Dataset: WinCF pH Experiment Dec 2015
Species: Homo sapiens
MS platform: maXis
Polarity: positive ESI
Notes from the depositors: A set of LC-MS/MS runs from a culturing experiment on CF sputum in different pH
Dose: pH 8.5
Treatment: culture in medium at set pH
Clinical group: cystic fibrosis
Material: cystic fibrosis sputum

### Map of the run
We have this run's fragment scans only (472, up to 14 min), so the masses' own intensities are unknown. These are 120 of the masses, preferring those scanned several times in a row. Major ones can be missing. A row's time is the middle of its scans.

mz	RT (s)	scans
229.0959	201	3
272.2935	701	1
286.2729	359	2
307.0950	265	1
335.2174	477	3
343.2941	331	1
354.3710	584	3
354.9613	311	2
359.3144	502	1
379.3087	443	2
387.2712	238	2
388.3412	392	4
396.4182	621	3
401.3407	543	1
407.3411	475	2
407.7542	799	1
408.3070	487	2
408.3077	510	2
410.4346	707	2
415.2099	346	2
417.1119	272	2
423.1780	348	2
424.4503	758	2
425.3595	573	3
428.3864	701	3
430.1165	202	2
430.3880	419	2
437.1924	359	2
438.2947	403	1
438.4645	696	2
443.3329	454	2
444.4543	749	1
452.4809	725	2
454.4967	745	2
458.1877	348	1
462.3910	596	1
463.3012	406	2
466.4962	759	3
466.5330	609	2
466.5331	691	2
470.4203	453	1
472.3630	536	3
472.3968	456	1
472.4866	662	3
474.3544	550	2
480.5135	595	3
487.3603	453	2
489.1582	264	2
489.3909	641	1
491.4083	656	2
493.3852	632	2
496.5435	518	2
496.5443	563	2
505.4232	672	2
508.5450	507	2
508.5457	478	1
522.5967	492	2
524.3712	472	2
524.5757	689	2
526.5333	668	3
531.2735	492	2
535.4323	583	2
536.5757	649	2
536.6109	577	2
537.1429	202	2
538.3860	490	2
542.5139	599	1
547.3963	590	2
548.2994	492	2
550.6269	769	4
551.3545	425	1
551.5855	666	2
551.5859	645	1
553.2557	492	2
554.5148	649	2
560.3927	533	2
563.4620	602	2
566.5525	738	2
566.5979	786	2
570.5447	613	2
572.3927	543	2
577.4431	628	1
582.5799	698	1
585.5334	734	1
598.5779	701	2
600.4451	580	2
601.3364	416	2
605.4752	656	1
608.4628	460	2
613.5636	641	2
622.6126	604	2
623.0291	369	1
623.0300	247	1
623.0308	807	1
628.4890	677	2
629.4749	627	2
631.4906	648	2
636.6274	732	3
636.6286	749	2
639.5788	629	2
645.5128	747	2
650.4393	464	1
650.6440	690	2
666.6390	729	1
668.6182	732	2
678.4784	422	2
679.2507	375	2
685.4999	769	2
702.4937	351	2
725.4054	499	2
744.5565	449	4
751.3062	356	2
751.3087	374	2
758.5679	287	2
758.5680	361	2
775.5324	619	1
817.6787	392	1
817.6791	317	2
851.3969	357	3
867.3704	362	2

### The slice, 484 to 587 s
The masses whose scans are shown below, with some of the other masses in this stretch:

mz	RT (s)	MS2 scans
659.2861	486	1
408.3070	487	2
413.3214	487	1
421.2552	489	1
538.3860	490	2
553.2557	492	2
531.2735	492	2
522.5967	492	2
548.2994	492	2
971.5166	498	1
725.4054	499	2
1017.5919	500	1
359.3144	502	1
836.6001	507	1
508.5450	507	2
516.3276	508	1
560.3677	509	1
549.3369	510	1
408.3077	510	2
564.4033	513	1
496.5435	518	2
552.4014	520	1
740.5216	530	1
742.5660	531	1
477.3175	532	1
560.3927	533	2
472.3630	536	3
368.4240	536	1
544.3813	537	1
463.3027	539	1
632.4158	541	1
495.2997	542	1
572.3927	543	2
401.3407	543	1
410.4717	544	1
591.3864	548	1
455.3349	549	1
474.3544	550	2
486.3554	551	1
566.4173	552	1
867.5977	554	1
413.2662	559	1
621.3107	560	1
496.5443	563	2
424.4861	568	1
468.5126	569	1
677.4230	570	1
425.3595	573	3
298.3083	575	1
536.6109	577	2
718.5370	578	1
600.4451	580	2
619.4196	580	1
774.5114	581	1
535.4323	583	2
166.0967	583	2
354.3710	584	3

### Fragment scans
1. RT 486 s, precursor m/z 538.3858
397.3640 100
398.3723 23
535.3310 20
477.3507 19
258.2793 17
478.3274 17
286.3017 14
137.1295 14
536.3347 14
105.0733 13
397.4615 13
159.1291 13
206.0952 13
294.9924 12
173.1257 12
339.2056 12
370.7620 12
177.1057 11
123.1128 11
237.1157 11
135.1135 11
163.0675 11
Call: [M+H]+ of LPE 22:0, C27H56NO7P (rule-based lipid annotation). The spectrum gives chain length, not branching or attachment site.
Assigned peaks: 478.3274 C24H49NO6P+ (C3H8O lost); 397.3640 C25H49O3+; 258.2793 C16H36NO+

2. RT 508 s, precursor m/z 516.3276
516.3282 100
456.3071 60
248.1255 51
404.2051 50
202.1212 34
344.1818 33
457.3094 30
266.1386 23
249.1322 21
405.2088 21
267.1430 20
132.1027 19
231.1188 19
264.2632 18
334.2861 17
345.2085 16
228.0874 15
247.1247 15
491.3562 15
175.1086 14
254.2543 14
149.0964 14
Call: Ion C28H47NNaO6+, likely [M+Na]+ of C28H47NO6; structure open. This scan alone may not settle the call. (p = 0.84).
Assigned peaks: 516.3282 C28H47NNaO6+ (precursor); 456.3071 C26H43NNaO4+ (C2H4O2 lost); 404.2051 C20H31NNaO6+; 344.1818 C18H27NNaO4+; 334.2861 C22H38O2+•; 266.1386 C14H20NO4+; 249.1322 C11H21O6+; 231.1188 C9H20NaO5+; 228.0874 C10H14NO5+; 202.1212 C13H16NO+; 175.1086 C10H16NaO+; 149.0964 C10H13O+

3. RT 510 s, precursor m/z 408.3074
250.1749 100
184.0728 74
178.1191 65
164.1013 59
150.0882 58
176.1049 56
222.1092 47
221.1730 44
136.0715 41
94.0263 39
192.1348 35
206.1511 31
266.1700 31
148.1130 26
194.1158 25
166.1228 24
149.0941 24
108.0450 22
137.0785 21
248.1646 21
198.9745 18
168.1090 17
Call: Fragments with one fitting formula: 166.1228 C10H16NO+, 108.0450 C6H6NO+. No formula scored well. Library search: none.

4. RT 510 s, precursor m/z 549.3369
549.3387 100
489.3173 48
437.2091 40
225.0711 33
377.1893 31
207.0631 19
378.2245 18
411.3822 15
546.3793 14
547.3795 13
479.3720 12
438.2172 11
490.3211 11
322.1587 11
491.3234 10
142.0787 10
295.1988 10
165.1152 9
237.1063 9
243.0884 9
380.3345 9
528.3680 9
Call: Best ion formula, uncertain: C29H50NaO8+.

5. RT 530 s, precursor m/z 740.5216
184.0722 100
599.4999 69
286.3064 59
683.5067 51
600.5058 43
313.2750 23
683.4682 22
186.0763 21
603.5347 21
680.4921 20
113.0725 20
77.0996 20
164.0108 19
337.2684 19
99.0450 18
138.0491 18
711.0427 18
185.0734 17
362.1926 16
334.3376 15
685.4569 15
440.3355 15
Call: Best ion formula, uncertain: C41H75NO8P+.

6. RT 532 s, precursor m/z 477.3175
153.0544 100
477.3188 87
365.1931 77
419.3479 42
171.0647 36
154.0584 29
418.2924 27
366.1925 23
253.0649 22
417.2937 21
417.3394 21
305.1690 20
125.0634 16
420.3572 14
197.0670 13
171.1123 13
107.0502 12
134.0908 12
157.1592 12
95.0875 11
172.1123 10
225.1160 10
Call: Best ion formula, uncertain: C28H45O6+.

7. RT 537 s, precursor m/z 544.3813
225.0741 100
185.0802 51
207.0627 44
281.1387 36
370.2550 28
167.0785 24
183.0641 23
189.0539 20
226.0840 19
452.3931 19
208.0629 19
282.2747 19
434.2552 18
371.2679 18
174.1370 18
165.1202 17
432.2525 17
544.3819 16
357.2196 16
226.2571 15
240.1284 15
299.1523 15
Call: Best ion formula, uncertain: C29H54NO8+.

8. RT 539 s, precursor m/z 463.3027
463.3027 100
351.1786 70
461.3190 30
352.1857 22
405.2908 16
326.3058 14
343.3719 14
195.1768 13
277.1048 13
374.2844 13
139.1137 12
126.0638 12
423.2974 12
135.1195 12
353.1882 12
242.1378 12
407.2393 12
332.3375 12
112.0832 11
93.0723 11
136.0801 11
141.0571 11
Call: Best ion formula, uncertain: C27H43O6+. This scan alone may not settle the call. Some main peaks are unassigned, so the spectrum may be mixed.

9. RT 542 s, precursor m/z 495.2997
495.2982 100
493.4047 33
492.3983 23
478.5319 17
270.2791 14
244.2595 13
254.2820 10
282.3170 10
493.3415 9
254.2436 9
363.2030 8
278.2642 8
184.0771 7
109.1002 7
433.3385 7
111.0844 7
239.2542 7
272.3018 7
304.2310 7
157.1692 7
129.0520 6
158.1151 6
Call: Fragments with one fitting formula: 157.1692 C9H21N2+, 109.1002 C8H13+. No formula scored well. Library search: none.

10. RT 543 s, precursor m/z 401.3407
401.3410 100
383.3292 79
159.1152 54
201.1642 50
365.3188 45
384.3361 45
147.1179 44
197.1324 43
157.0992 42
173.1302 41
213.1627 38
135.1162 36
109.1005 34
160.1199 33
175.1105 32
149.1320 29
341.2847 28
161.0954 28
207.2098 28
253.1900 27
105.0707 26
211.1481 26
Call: Ion formula C27H45O2+; adduct and structure open. (p = 1.00).
Assigned peaks: 401.3410 C27H45O2+ (precursor); 384.3361 C27H44O+•; 383.3292 C27H43O+ (H2O lost); 365.3188 C27H41+ (2 H2O lost); 341.2847 C24H37O+ (C3H8O lost); 213.1627 C16H21+; 211.1481 C16H19+; 207.2098 C15H27+; 201.1642 C15H21+; 197.1324 C15H17+; 175.1105 C12H15O+; 161.0954 C11H13O+; 159.1152 C12H15+; 149.1320 C11H17+; 135.1162 C10H15+; 109.1005 C8H13+

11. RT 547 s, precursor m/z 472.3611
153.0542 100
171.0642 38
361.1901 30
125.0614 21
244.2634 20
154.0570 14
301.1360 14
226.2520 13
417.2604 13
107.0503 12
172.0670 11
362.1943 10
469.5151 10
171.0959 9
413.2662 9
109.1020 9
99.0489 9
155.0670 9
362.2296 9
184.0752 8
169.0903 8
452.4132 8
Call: Best ion formula, uncertain: C26H50NO6+. (p = 0.63).
Assigned peaks: 244.2634 C15H34NO+; 226.2520 C15H32N+; 184.0752 C12H10NO+; 171.0642 C8H11O4+; 153.0542 C8H9O3+
Ranked candidates for C26H46O6 [M+NH4]+: CCCCCCCCCCCCCCCCCC(=O)OC1C=C(C(=O)OC)CC(O)C1O, p=9%; CCCCCCCCCCCCCCCCCC(=O)OC1CC(C(=O)OC)=CC(O)C1O, p=3%; CCCCCCCCCCCCCCCCCC(=O)OC1COC2C1OCC21OCCO1, p=3%; not listed, p=85%

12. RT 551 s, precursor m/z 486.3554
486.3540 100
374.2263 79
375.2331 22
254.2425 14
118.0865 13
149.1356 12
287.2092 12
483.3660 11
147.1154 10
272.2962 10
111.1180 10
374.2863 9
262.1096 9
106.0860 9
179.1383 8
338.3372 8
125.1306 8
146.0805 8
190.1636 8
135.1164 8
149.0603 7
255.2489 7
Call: Fragments with one fitting formula: 146.0805 C6H12NO3+, 135.1164 C10H15+, 118.0865 C5H12NO2+, 106.0860 C4H12NO2+. No formula scored well. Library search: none.

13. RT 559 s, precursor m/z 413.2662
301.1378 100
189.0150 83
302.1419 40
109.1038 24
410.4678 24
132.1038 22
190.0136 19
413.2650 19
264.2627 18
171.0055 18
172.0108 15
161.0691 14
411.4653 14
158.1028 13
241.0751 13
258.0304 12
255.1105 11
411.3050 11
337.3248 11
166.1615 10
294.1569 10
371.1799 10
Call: Tentatively Diisooctyl phthalate, CC(C)CCCCCOC(=O)c1ccccc1C(=O)OCCCCCC(C)C or a related isomer (C24H38O4, [M+Na]+). Some main peaks are unassigned, so the spectrum may be mixed.

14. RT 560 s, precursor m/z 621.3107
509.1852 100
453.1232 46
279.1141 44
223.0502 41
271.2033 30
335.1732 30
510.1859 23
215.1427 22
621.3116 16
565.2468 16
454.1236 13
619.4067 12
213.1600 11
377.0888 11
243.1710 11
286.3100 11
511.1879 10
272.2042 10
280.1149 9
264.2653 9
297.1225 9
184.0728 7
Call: Ion C33H51O7P2+, likely [M+H]+ of C33H50O7P2; structure open. (p = 0.91). Likely class: Benzene and substituted derivatives.
Assigned peaks: 621.3116 C33H51O7P2+ (precursor); 565.2468 C29H43O7P2+ (C4H8 lost); 509.1852 C25H35O7P2+; 453.1232 C21H27O7P2+; 377.0888 C15H23O7P2+; 335.1732 C12H33O6P2+; 297.1225 C15H22O4P+; 271.2033 C19H27O+; 215.1427 C15H19O+

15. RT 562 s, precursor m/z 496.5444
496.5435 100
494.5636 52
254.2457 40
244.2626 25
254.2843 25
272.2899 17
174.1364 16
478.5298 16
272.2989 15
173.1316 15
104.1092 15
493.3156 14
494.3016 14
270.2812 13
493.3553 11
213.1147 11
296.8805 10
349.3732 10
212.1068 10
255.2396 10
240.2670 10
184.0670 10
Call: Fragments with one fitting formula: 173.1316 C13H17+. No formula scored well. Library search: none.

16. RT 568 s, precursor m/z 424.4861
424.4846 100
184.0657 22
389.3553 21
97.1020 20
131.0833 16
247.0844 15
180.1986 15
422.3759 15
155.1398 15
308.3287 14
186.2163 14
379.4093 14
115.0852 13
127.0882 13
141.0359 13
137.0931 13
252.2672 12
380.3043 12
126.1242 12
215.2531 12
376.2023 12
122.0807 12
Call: Best ion formula, uncertain: C29H62N+. This scan alone may not settle the call. Some main peaks are unassigned, so the spectrum may be mixed.

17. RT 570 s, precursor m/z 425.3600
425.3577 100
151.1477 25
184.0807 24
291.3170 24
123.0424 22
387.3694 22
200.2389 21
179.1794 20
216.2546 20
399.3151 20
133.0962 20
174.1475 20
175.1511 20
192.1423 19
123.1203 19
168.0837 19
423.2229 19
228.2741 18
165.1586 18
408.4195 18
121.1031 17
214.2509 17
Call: Best ion formula, uncertain: C26H49O4+.

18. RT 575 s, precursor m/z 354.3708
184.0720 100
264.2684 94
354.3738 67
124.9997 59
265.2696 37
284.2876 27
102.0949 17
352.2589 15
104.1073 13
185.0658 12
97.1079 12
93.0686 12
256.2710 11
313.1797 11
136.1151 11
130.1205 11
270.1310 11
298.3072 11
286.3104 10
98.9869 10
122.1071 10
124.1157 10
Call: Precursor loses C5H8 to 286.3104. Fragments with one fitting formula: 104.1073 C5H14NO+. No formula scored well. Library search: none.

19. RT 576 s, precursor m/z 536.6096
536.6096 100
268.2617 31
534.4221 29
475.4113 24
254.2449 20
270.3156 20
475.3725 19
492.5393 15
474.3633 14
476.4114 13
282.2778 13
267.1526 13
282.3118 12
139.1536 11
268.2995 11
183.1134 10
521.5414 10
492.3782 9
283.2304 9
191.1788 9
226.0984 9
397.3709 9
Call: Best ion formula, uncertain: C37H78N+.

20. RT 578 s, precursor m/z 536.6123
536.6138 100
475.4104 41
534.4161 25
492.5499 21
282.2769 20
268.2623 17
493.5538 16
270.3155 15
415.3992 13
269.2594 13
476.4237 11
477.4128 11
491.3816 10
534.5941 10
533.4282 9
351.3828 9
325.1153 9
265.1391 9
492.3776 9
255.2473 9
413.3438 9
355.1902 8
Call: No formula scored well. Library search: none.

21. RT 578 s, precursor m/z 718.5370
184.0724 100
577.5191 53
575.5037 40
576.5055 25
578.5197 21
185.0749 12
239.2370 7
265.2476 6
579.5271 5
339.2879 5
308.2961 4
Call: Ion formula C39H77NO8P+; adduct and structure open. (p = 0.99).
Assigned peaks: 577.5191 C37H69O4+; 576.5055 C33H71NO4P+; 575.5037 C37H67O4+; 339.2879 C21H39O3+; 239.2370 C16H31O+; 184.0724 C5H15NO4P+

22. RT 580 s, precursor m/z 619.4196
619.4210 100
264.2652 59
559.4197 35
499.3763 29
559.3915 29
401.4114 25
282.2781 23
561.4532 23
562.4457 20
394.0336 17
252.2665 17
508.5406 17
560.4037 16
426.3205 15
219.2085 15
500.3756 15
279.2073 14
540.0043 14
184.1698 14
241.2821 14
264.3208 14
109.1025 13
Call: No formula scored well. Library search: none.

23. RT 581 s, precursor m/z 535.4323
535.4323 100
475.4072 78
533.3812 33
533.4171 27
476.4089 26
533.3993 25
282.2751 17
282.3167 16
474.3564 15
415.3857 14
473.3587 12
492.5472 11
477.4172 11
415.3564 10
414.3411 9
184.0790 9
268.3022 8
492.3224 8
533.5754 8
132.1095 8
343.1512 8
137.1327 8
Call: Fragments with one fitting formula: 137.1327 C10H17+. No formula scored well. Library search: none.

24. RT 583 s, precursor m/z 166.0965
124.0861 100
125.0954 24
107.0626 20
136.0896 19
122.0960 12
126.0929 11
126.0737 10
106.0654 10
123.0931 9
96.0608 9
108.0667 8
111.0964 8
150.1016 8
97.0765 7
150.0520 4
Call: Ion C8H12N3O+, likely [M+H]+ of C8H11N3O; structure open. This scan alone may not settle the call. (p = 0.92).
Assigned peaks: 124.0861 C6H10N3+ (C2H2O lost); 106.0654 C7H8N+ (CH4N2O lost); 97.0765 C5H9N2+ (C3H3NO lost)

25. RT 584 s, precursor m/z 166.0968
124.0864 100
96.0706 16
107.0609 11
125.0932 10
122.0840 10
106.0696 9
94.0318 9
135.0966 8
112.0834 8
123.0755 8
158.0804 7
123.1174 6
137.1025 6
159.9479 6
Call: Best ion formula, uncertain: C8H12N3O+. (p = 0.64).
Assigned peaks: 124.0864 C6H10N3+ (C2H2O lost); 107.0609 C6H7N2+ (C2H5NO lost)
Ranked candidates for C8H11N3O [M+H]+: CC(=O)Nc1nc(N)ccc1C (in silico), p=10%; not listed, p=90%

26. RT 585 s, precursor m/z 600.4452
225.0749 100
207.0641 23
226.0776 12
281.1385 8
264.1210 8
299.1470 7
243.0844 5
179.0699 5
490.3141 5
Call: Best ion formula, uncertain: C33H62NO8+. (p = 0.66).
Assigned peaks: 299.1470 C15H23O6+; 281.1385 C15H21O5+; 264.1210 C14H18NO4+; 243.0844 C11H15O6+; 225.0749 C11H13O5+; 207.0641 C11H11O4+; 179.0699 C10H11O3+

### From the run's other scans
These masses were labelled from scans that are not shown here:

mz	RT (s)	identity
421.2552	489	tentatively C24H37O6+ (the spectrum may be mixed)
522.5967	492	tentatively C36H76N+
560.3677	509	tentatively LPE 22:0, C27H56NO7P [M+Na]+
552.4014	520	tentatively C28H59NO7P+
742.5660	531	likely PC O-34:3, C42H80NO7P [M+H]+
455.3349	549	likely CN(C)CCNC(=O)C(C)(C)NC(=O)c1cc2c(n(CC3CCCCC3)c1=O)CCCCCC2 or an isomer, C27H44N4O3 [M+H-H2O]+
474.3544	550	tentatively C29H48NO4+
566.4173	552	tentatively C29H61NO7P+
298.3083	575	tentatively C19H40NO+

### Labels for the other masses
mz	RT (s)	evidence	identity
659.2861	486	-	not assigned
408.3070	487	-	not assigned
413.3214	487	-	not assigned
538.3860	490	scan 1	LPE 22:0, C27H56NO7P [M+H]+
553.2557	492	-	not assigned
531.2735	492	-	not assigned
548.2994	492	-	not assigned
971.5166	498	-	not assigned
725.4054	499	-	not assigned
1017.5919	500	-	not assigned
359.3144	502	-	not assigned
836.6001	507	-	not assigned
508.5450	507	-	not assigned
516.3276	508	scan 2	probably C28H47NO6 [M+Na]+
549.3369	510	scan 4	tentatively C29H50NaO8+
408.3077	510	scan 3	not assigned
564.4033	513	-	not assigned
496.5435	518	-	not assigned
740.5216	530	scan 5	tentatively C41H75NO8P+
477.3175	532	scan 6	tentatively C28H45O6+
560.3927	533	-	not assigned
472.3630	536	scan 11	tentatively C26H50NO6+
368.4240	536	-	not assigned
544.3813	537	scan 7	tentatively C29H54NO8+
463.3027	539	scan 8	tentatively C27H43O6+ (the spectrum may be mixed)
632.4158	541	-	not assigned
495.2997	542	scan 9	not assigned
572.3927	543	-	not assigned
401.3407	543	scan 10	C27H45O2+
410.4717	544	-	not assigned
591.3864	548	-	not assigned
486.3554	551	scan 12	not assigned
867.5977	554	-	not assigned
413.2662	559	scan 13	tentatively Diisooctyl phthalate or an isomer, C24H38O4 [M+Na]+ (the spectrum may be mixed), usually a lab contaminant
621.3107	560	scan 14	probably C33H50O7P2 [M+H]+
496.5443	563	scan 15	not assigned
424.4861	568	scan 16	tentatively C29H62N+ (the spectrum may be mixed)
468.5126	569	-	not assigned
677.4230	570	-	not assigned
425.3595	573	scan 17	tentatively C26H49O4+
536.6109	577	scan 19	tentatively C37H78N+
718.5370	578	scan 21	C39H77NO8P+
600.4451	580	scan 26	tentatively C33H62NO8+
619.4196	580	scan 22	not assigned
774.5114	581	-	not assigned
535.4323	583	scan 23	not assigned
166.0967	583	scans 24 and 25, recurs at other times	probably C8H11N3O [M+H]+ (perhaps background, or a peak's tail)
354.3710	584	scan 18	not assigned